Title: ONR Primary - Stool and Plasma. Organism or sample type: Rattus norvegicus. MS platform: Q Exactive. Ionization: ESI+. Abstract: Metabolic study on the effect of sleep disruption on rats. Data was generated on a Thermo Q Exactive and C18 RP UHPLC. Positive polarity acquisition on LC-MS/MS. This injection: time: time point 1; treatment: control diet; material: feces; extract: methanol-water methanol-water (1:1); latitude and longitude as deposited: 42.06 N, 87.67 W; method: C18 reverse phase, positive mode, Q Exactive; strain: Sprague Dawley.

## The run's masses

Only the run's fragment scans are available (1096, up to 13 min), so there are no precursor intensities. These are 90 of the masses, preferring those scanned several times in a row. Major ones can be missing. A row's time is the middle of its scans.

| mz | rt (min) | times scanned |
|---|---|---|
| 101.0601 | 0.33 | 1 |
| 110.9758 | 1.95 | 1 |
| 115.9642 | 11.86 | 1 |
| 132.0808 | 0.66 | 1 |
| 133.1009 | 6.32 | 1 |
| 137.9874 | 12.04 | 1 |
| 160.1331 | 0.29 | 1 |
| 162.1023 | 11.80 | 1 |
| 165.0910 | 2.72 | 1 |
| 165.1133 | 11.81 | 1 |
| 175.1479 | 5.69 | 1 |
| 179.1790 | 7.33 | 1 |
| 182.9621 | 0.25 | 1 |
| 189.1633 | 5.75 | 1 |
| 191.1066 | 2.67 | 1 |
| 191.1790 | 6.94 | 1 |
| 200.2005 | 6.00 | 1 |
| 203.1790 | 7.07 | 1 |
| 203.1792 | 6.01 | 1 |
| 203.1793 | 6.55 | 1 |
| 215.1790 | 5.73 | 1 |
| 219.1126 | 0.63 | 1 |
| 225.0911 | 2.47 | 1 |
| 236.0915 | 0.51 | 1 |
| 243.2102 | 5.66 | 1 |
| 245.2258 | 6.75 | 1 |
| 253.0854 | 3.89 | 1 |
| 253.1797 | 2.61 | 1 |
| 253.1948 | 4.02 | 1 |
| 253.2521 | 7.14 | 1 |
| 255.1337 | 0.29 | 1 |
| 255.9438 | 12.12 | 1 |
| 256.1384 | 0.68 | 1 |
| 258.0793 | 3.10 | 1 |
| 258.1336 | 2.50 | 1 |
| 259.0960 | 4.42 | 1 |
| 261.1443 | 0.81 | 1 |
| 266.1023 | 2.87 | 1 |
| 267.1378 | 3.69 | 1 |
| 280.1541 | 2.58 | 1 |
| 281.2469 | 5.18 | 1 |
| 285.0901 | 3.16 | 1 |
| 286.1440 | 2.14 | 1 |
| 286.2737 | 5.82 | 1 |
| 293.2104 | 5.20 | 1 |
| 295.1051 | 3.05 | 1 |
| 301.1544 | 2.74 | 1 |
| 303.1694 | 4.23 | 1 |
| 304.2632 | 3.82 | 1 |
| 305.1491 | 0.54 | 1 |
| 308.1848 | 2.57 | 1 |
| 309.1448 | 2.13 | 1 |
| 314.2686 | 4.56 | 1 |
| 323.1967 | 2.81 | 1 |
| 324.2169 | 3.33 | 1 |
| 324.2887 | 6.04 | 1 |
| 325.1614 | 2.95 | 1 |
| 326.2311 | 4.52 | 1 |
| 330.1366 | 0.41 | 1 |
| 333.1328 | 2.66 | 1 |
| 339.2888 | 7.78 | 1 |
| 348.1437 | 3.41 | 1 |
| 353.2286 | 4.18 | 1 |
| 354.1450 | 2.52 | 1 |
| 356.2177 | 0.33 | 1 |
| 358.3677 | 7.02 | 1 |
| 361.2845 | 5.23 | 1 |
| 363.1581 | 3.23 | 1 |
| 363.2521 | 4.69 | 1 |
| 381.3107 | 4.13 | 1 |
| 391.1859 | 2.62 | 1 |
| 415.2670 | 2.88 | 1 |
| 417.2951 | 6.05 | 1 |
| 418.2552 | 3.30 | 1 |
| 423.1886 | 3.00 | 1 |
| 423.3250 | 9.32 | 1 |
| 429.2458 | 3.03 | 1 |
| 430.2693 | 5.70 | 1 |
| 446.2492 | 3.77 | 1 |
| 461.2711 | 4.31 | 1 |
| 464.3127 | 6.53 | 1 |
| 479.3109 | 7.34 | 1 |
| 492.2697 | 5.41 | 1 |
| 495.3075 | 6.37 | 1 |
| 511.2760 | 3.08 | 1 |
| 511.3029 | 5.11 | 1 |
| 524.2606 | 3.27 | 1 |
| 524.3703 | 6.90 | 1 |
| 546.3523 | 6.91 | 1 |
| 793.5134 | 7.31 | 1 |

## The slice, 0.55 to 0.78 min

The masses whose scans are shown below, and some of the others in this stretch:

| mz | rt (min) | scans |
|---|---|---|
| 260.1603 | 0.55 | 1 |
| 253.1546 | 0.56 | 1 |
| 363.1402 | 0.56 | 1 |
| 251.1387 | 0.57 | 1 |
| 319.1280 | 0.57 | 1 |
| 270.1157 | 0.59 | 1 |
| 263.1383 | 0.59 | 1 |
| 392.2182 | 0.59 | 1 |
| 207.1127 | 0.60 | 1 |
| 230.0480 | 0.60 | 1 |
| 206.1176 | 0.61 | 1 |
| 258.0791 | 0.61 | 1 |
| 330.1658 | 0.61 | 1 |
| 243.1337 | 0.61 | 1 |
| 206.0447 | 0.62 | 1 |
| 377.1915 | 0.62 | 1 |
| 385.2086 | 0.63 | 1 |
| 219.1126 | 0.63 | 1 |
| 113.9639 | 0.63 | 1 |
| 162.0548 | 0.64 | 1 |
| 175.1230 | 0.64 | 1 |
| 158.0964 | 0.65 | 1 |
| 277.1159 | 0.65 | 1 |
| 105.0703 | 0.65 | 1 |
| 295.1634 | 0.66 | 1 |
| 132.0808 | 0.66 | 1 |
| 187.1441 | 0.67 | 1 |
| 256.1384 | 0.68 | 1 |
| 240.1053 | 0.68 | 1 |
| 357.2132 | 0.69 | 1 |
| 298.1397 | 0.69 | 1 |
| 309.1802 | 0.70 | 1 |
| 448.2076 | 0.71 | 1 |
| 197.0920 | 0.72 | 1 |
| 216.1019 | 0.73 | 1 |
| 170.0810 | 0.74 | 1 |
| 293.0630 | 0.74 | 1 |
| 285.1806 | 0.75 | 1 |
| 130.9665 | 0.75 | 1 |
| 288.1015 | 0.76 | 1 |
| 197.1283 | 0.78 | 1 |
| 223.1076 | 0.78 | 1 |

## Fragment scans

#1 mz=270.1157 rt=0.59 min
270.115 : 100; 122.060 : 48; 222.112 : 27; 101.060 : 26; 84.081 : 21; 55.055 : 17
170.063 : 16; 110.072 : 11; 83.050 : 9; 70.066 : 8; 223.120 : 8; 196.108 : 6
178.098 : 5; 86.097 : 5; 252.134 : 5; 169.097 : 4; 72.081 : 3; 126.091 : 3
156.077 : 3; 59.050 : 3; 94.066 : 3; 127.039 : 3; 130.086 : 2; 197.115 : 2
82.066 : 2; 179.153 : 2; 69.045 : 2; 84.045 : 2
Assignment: Losses from the precursor: CH4S to 222.112. Candidate ion formulas, none certain: C13H20NO3S+ 0.74. The first would be C13H19NO3S as [M+H]+. If C13H20NO3S+: fragment formulas: 222.112 C12H16NO3+, 170.063 C8H12NOS+, 130.086 C6H12NO2+, 127.039 C6H7O3+, 126.091 C7H12NO+, 122.060 C7H8NO+, 101.060 C5H9O2+, 94.066 C6H8N+, 86.097 C5H12N+, 84.081 C5H10N+, 84.045 C4H6NO+, 83.050 C5H7O+, 82.066 C5H8N+, 72.081 C4H10N+, 70.066 C4H8N+, 59.050 C3H7O+, 55.055 C4H7+. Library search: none.

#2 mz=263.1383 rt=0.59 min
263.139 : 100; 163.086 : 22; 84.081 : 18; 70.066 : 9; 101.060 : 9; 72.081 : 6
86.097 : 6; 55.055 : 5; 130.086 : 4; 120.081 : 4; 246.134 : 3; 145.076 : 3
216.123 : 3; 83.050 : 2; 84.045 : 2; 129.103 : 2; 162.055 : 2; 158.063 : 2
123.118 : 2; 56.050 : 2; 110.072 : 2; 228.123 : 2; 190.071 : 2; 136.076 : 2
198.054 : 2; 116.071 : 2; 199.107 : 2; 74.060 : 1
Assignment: The ion is C14H19N2O3+. A better scan would help confirm this.
Fragment ions:
- 55.055: C4H7+
- 56.050: C3H6N+
- 70.066: C4H8N+
- 72.081: C4H10N+
- 74.060: C3H8NO+
- 83.050: C5H7O+
- 84.045: C4H6NO+
- 84.081: C5H10N+
- 86.097: C5H12N+
- 101.060: C5H9O2+
- 116.071: C5H10NO2+
- 120.081: C8H10N+
- 123.118: C9H15+
- 129.103: C6H13N2O+
- 130.086: C6H12NO2+
- 136.076: C8H10NO+
- 145.076: C9H9N2+
- 162.055: C9H8NO2+
- 163.086: C9H11N2O+
- 199.107: C9H15N2O3+ loss of C5H4
- 263.139: precursor

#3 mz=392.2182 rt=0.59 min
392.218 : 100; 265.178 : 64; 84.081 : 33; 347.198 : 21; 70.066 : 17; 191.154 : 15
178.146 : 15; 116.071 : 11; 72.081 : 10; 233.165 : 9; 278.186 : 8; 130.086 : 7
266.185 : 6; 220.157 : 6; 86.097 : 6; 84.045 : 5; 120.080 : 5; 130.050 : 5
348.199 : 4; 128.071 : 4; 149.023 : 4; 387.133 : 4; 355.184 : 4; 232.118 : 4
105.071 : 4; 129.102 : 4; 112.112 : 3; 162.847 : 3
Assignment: Losses from the precursor: CH3NO to 347.198. Small ions: 130.050 C5H8NO3+, 128.071 C6H10NO2+, 120.080 C8H10N+, 116.071 C5H10NO2+, 112.112 C7H14N+, 86.097 C5H12N+, 84.081 C5H10N+, 84.045 C4H6NO+, 72.081 C4H10N+, 70.066 C4H8N+. Possible markers: 84.081 (lysine or pipecolate immonium), 70.066 (proline immonium). Formula: undetermined. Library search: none.

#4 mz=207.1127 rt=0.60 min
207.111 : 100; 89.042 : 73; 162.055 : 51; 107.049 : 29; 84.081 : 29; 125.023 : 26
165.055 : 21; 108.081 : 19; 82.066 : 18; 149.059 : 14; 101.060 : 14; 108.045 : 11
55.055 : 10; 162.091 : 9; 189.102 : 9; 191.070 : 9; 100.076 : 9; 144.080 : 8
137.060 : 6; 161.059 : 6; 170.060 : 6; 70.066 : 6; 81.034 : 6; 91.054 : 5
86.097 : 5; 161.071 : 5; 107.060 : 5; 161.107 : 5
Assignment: Losses from the precursor: H2O to 189.102, CH3NO to 162.091, C2H7N to 162.055. Small ions: 161.107 C10H13N2+, 108.081 C7H10N+, 108.045 C6H6NO+, 107.060 C6H7N2+, 107.049 C7H7O+, 101.060 C5H9O2+, 100.076 C5H10NO+, 91.054 C7H7+, 86.097 C5H12N+, 84.081 C5H10N+, 82.066 C5H8N+, 81.034 C5H5O+, 70.066 C4H8N+, 55.055 C4H7+. Possible markers: 84.081 (lysine or pipecolate immonium). Formula: undetermined. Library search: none.

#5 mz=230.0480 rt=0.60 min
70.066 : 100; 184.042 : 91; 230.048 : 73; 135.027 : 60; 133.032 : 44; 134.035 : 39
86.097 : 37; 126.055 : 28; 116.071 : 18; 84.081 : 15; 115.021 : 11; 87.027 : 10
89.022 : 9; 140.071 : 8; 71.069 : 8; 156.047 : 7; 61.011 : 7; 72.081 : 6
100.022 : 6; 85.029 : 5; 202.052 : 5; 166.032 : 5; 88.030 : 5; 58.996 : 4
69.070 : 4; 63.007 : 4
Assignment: Tentative composition C9H12NO4S+. A better scan would help confirm this.
Fragment ions:
- 58.996: C2H3S+
- 61.011: C2H5S+
- 63.007: CH3O3+
- 69.070: C5H9+
- 70.066: C4H8N+
- 84.081: C5H10N+
- 85.029: C4H5O2+
- 87.027: C4H7S+
- 100.022: C4H6NS+
- 115.021: C5H7OS+
- 116.071: C5H10NO2+
- 126.055: C6H8NO2+
- 133.032: C5H9O2S+ loss of C4H3NO2
- 135.027: C8H7S+ loss of CH5NO4
- 140.071: C7H10NO2+ loss of C2H2O2S
- 156.047: C7H10NOS+ loss of C2H2O3
- 166.032: C8H8NOS+ loss of CH2O2 + H2O
- 184.042: C8H10NO2S+ loss of CH2O2
- 230.048: precursor

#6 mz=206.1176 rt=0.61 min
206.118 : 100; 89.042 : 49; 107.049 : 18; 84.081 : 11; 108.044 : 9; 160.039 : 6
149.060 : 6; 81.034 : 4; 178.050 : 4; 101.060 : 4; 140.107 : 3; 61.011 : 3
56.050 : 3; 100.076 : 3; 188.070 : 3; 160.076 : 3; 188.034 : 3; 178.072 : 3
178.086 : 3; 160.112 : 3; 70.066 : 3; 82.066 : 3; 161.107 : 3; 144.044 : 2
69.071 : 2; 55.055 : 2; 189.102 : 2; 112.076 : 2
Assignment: The ion is C12H16NO2+. A better scan would help confirm this.

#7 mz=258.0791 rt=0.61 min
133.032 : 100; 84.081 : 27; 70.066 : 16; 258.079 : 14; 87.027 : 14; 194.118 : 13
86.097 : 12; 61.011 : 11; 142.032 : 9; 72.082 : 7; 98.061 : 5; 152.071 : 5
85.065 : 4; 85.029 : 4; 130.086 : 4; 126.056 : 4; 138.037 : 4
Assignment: Candidate ion formulas, none certain: C11H16NO4S+ 0.71. If C11H16NO4S+: fragments: 194.118 C11H16NO2+, 152.071 C8H10NO2+, 142.032 C6H8NOS+, 138.037 C7H8NS+, 133.032 C5H9O2S+, 130.086 C6H12NO2+, 126.056 C6H8NO2+, 98.061 C5H8NO+, 87.027 C4H7S+, 86.097 C5H12N+, 85.065 C5H9O+, 85.029 C4H5O2+, 84.081 C5H10N+, 72.082 C4H10N+, 70.066 C4H8N+, 61.011 C2H5S+. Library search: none.

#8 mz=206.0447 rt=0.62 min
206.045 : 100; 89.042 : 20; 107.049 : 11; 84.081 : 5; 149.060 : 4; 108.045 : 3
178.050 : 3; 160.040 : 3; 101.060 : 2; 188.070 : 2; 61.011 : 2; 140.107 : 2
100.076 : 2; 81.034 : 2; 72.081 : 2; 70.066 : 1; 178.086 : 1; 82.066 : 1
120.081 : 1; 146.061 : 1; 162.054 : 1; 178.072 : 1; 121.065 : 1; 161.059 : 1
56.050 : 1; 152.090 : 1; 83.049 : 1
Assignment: Tentative composition C10H8NO4+. A better scan would help confirm this.

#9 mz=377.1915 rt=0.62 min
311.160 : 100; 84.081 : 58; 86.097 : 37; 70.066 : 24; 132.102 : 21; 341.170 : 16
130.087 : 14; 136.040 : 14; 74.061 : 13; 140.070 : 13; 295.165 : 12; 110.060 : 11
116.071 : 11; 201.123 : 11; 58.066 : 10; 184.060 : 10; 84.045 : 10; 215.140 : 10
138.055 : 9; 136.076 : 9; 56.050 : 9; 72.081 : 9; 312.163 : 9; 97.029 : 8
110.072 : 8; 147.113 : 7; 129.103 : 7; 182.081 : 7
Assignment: Tentative composition C16H29N2O8+. A better scan would help confirm this.
Fragment ions:
- 56.050: C3H6N+
- 58.066: C3H8N+
- 70.066: C4H8N+
- 72.081: C4H10N+
- 74.061: C3H8NO+
- 84.045: C4H6NO+
- 84.081: C5H10N+
- 86.097: C5H12N+
- 97.029: C5H5O2+
- 110.060: C6H8NO+
- 116.071: C5H10NO2+
- 129.103: C6H13N2O+
- 130.087: C6H12NO2+
- 132.102: C6H14NO2+
- 136.040: C7H6NO2+
- 136.076: C8H10NO+
- 138.055: C7H8NO2+
- 140.070: C7H10NO2+
- 147.113: C6H15N2O2+
- 182.081: C9H12NO3+
- 184.060: C8H10NO4+
- 201.123: C9H17N2O3+
- 215.140: C10H19N2O3+
- 311.160: C15H23N2O5+

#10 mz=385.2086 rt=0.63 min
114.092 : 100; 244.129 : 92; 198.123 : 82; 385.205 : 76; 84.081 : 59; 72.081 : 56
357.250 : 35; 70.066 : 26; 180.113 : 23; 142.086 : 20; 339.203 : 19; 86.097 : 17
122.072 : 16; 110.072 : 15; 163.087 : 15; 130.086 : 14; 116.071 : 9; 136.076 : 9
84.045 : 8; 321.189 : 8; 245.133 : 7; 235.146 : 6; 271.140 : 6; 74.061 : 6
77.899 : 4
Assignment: Small ions: 136.076 C8H10NO+, 130.086 C6H12NO2+, 122.072 C6H8N3+, 116.071 C5H10NO2+, 114.092 C6H12NO+, 110.072 C5H8N3+, 86.097 C5H12N+, 84.081 C5H10N+, 84.045 C4H6NO+, 74.061 C3H8NO+, 72.081 C4H10N+, 70.066 C4H8N+. Possible markers: 86.097 (leucine or isoleucine immonium), 84.081 (lysine or pipecolate immonium), 70.066 (proline immonium). Candidate ion formulas, none certain: C17H29N4O6+ 0.19. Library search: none.

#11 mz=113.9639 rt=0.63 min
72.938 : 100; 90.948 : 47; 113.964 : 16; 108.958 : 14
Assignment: Likely iron adduct ion: FeC2H4NO+.

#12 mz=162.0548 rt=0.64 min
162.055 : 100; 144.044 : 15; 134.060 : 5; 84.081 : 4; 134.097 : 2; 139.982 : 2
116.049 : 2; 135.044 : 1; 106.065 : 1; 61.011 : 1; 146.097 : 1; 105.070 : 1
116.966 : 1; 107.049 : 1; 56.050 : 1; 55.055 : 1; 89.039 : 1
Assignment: The ion is C9H8NO2+.
Fragment ions:
- 89.039: C7H5+ loss of C2H3NO2
- 106.065: C7H8N+ loss of C2O2
- 107.049: C7H7O+ loss of C2HNO
- 116.049: C8H6N+ loss of CH2O2
- 134.060: C8H8NO+ loss of CO
- 135.044: C8H7O2+ loss of HCN
- 144.044: C9H6NO+ loss of H2O
- 162.055: precursor

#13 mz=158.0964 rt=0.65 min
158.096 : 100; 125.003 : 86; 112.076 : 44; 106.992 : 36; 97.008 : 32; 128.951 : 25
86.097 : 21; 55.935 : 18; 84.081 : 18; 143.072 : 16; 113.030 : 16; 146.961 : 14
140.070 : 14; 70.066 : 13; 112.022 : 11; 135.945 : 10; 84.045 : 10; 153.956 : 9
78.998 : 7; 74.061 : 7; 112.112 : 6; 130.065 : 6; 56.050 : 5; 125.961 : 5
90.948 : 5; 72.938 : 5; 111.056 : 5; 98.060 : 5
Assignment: Tentative composition C11H12N+. Another ion of the same compound would help confirm this.

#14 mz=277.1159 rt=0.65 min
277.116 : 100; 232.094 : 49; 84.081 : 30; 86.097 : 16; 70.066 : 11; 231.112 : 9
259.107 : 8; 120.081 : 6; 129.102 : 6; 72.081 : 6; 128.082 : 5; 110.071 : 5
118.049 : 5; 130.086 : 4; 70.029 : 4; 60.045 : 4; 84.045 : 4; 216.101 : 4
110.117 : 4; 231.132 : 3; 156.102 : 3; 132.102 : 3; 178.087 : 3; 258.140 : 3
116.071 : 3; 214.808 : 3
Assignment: C12H18N2NaO4+; most likely C12H18N2O4 as [M+Na]+. No structure assigned. A better scan would help confirm this.
Fragment ions:
- 60.045: C2H6NO+
- 70.029: C3H4NO+
- 70.066: C4H8N+
- 72.081: C4H10N+
- 84.045: C4H6NO+
- 84.081: C5H10N+
- 86.097: C5H12N+
- 116.071: C5H10NO2+
- 118.049: C4H8NO3+
- 120.081: C8H10N+
- 129.102: C6H13N2O+
- 130.086: C6H12NO2+
- 132.102: C6H14NO2+
- 156.102: C8H14NO2+
- 178.087: C10H12NO2+ loss of C2H6NNaO2
- 216.101: C11H15NNaO2+ loss of CH3NO2
- 232.094: C11H15NNaO3+ loss of CH3NO
- 277.116: precursor

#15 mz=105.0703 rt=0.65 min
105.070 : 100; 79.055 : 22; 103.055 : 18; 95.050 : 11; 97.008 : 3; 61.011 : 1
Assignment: The ion is C8H9+.

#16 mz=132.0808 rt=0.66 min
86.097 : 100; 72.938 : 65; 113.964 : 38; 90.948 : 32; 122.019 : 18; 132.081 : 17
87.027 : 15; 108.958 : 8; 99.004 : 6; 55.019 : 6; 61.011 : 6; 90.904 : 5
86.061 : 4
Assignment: Tentative composition C9H10N+. Much of the strong signal is not assigned to this ion.

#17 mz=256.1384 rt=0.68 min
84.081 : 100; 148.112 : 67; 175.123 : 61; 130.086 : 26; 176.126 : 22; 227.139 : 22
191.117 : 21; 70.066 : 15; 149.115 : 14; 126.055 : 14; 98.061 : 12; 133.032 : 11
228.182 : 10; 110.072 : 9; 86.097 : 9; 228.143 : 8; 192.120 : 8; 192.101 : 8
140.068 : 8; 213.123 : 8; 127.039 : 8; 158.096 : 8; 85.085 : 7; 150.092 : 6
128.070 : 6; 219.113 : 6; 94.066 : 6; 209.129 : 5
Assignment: Small ions: 150.092 C9H12NO+, 148.112 C10H14N+, 130.086 C6H12NO2+, 126.055 C6H8NO2+, 98.061 C5H8NO+, 94.066 C6H8N+, 86.097 C5H12N+, 84.081 C5H10N+, 70.066 C4H8N+. Possible markers: 84.081 (lysine or pipecolate immonium), 70.066 (proline immonium). Formula: undetermined. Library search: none.

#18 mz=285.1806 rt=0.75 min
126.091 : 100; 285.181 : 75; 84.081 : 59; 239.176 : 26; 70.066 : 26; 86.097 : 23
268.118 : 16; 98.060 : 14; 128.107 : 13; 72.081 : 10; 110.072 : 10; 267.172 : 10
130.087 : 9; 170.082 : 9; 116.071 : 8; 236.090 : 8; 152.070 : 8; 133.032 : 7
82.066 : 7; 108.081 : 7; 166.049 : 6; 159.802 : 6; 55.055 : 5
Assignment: C14H25N2O4+; most likely C14H24N2O4 as [M+H]+. No structure assigned.
Ranked candidates for C14H24N2O4 [M+H]+:
- CCC(C)C(NC(=O)C1CCCN(C(C)=O)C1)C(=O)O, p=0.15
- none of these, p=0.85
Fragment ions:
- 55.055: C4H7+
- 70.066: C4H8N+
- 72.081: C4H10N+
- 82.066: C5H8N+
- 84.081: C5H10N+
- 86.097: C5H12N+
- 98.060: C5H8NO+
- 108.081: C7H10N+
- 116.071: C5H10NO2+
- 126.091: C7H12NO+
- 128.107: C7H14NO+
- 130.087: C6H12NO2+
- 152.070: C8H10NO2+
- 170.082: C8H12NO3+
- 239.176: C13H23N2O2+ loss of CH2O2
- 285.181: precursor

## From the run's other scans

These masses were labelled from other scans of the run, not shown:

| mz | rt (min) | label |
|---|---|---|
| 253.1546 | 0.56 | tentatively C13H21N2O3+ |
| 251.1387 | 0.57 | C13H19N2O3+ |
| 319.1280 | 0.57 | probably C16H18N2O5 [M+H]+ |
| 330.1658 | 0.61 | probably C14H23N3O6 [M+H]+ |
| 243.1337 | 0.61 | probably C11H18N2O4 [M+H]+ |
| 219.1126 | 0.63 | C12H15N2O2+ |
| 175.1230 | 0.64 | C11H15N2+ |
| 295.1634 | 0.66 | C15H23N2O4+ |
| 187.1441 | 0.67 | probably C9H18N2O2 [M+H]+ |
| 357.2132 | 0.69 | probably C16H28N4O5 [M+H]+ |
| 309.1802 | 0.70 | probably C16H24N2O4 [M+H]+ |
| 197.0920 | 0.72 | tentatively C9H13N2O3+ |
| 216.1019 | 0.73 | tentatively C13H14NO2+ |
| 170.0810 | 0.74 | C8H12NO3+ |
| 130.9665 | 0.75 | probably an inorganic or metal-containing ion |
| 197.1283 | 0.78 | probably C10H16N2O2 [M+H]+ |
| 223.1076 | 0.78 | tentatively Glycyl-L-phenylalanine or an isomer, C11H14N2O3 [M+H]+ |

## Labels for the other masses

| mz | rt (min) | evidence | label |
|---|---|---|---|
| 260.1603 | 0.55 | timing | probably [M+NH4]+ of the molecule that gives 243.1337 (C11H18N2O4) |
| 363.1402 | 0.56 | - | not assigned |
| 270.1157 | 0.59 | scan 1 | not assigned |
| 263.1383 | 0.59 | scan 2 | probably C14H19N2O3+ |
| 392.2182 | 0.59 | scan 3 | not assigned |
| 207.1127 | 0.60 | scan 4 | not assigned |
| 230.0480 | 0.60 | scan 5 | tentatively C9H12NO4S+ |
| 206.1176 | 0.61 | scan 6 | probably C12H16NO2+ |
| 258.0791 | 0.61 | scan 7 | not assigned |
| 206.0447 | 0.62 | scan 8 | tentatively C10H8NO4+ |
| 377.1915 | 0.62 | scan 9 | tentatively C16H29N2O8+ |
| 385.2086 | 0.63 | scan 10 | not assigned |
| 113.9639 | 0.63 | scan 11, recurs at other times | probably an iron adduct ion (perhaps background, or a peak's tail) |
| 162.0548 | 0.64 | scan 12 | C9H8NO2+ |
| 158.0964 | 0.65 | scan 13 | tentatively C11H12N+ |
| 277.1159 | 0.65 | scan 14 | probably C12H18N2O4 [M+Na]+ |
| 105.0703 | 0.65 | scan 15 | probably C8H9+ |
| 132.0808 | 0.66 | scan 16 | tentatively C9H10N+ (the spectrum may be mixed) |
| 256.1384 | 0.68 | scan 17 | not assigned |
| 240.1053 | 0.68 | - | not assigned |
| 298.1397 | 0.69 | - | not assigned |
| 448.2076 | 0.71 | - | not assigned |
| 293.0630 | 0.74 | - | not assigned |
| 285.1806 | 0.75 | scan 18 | probably C14H24N2O4 [M+H]+ |
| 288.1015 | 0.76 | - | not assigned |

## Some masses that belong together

- At 0.61 min, 2 masses probably come from one molecule, C11H18N2O4: 243.1337 [M+H]+ and 260.1603 [M+NH4]+.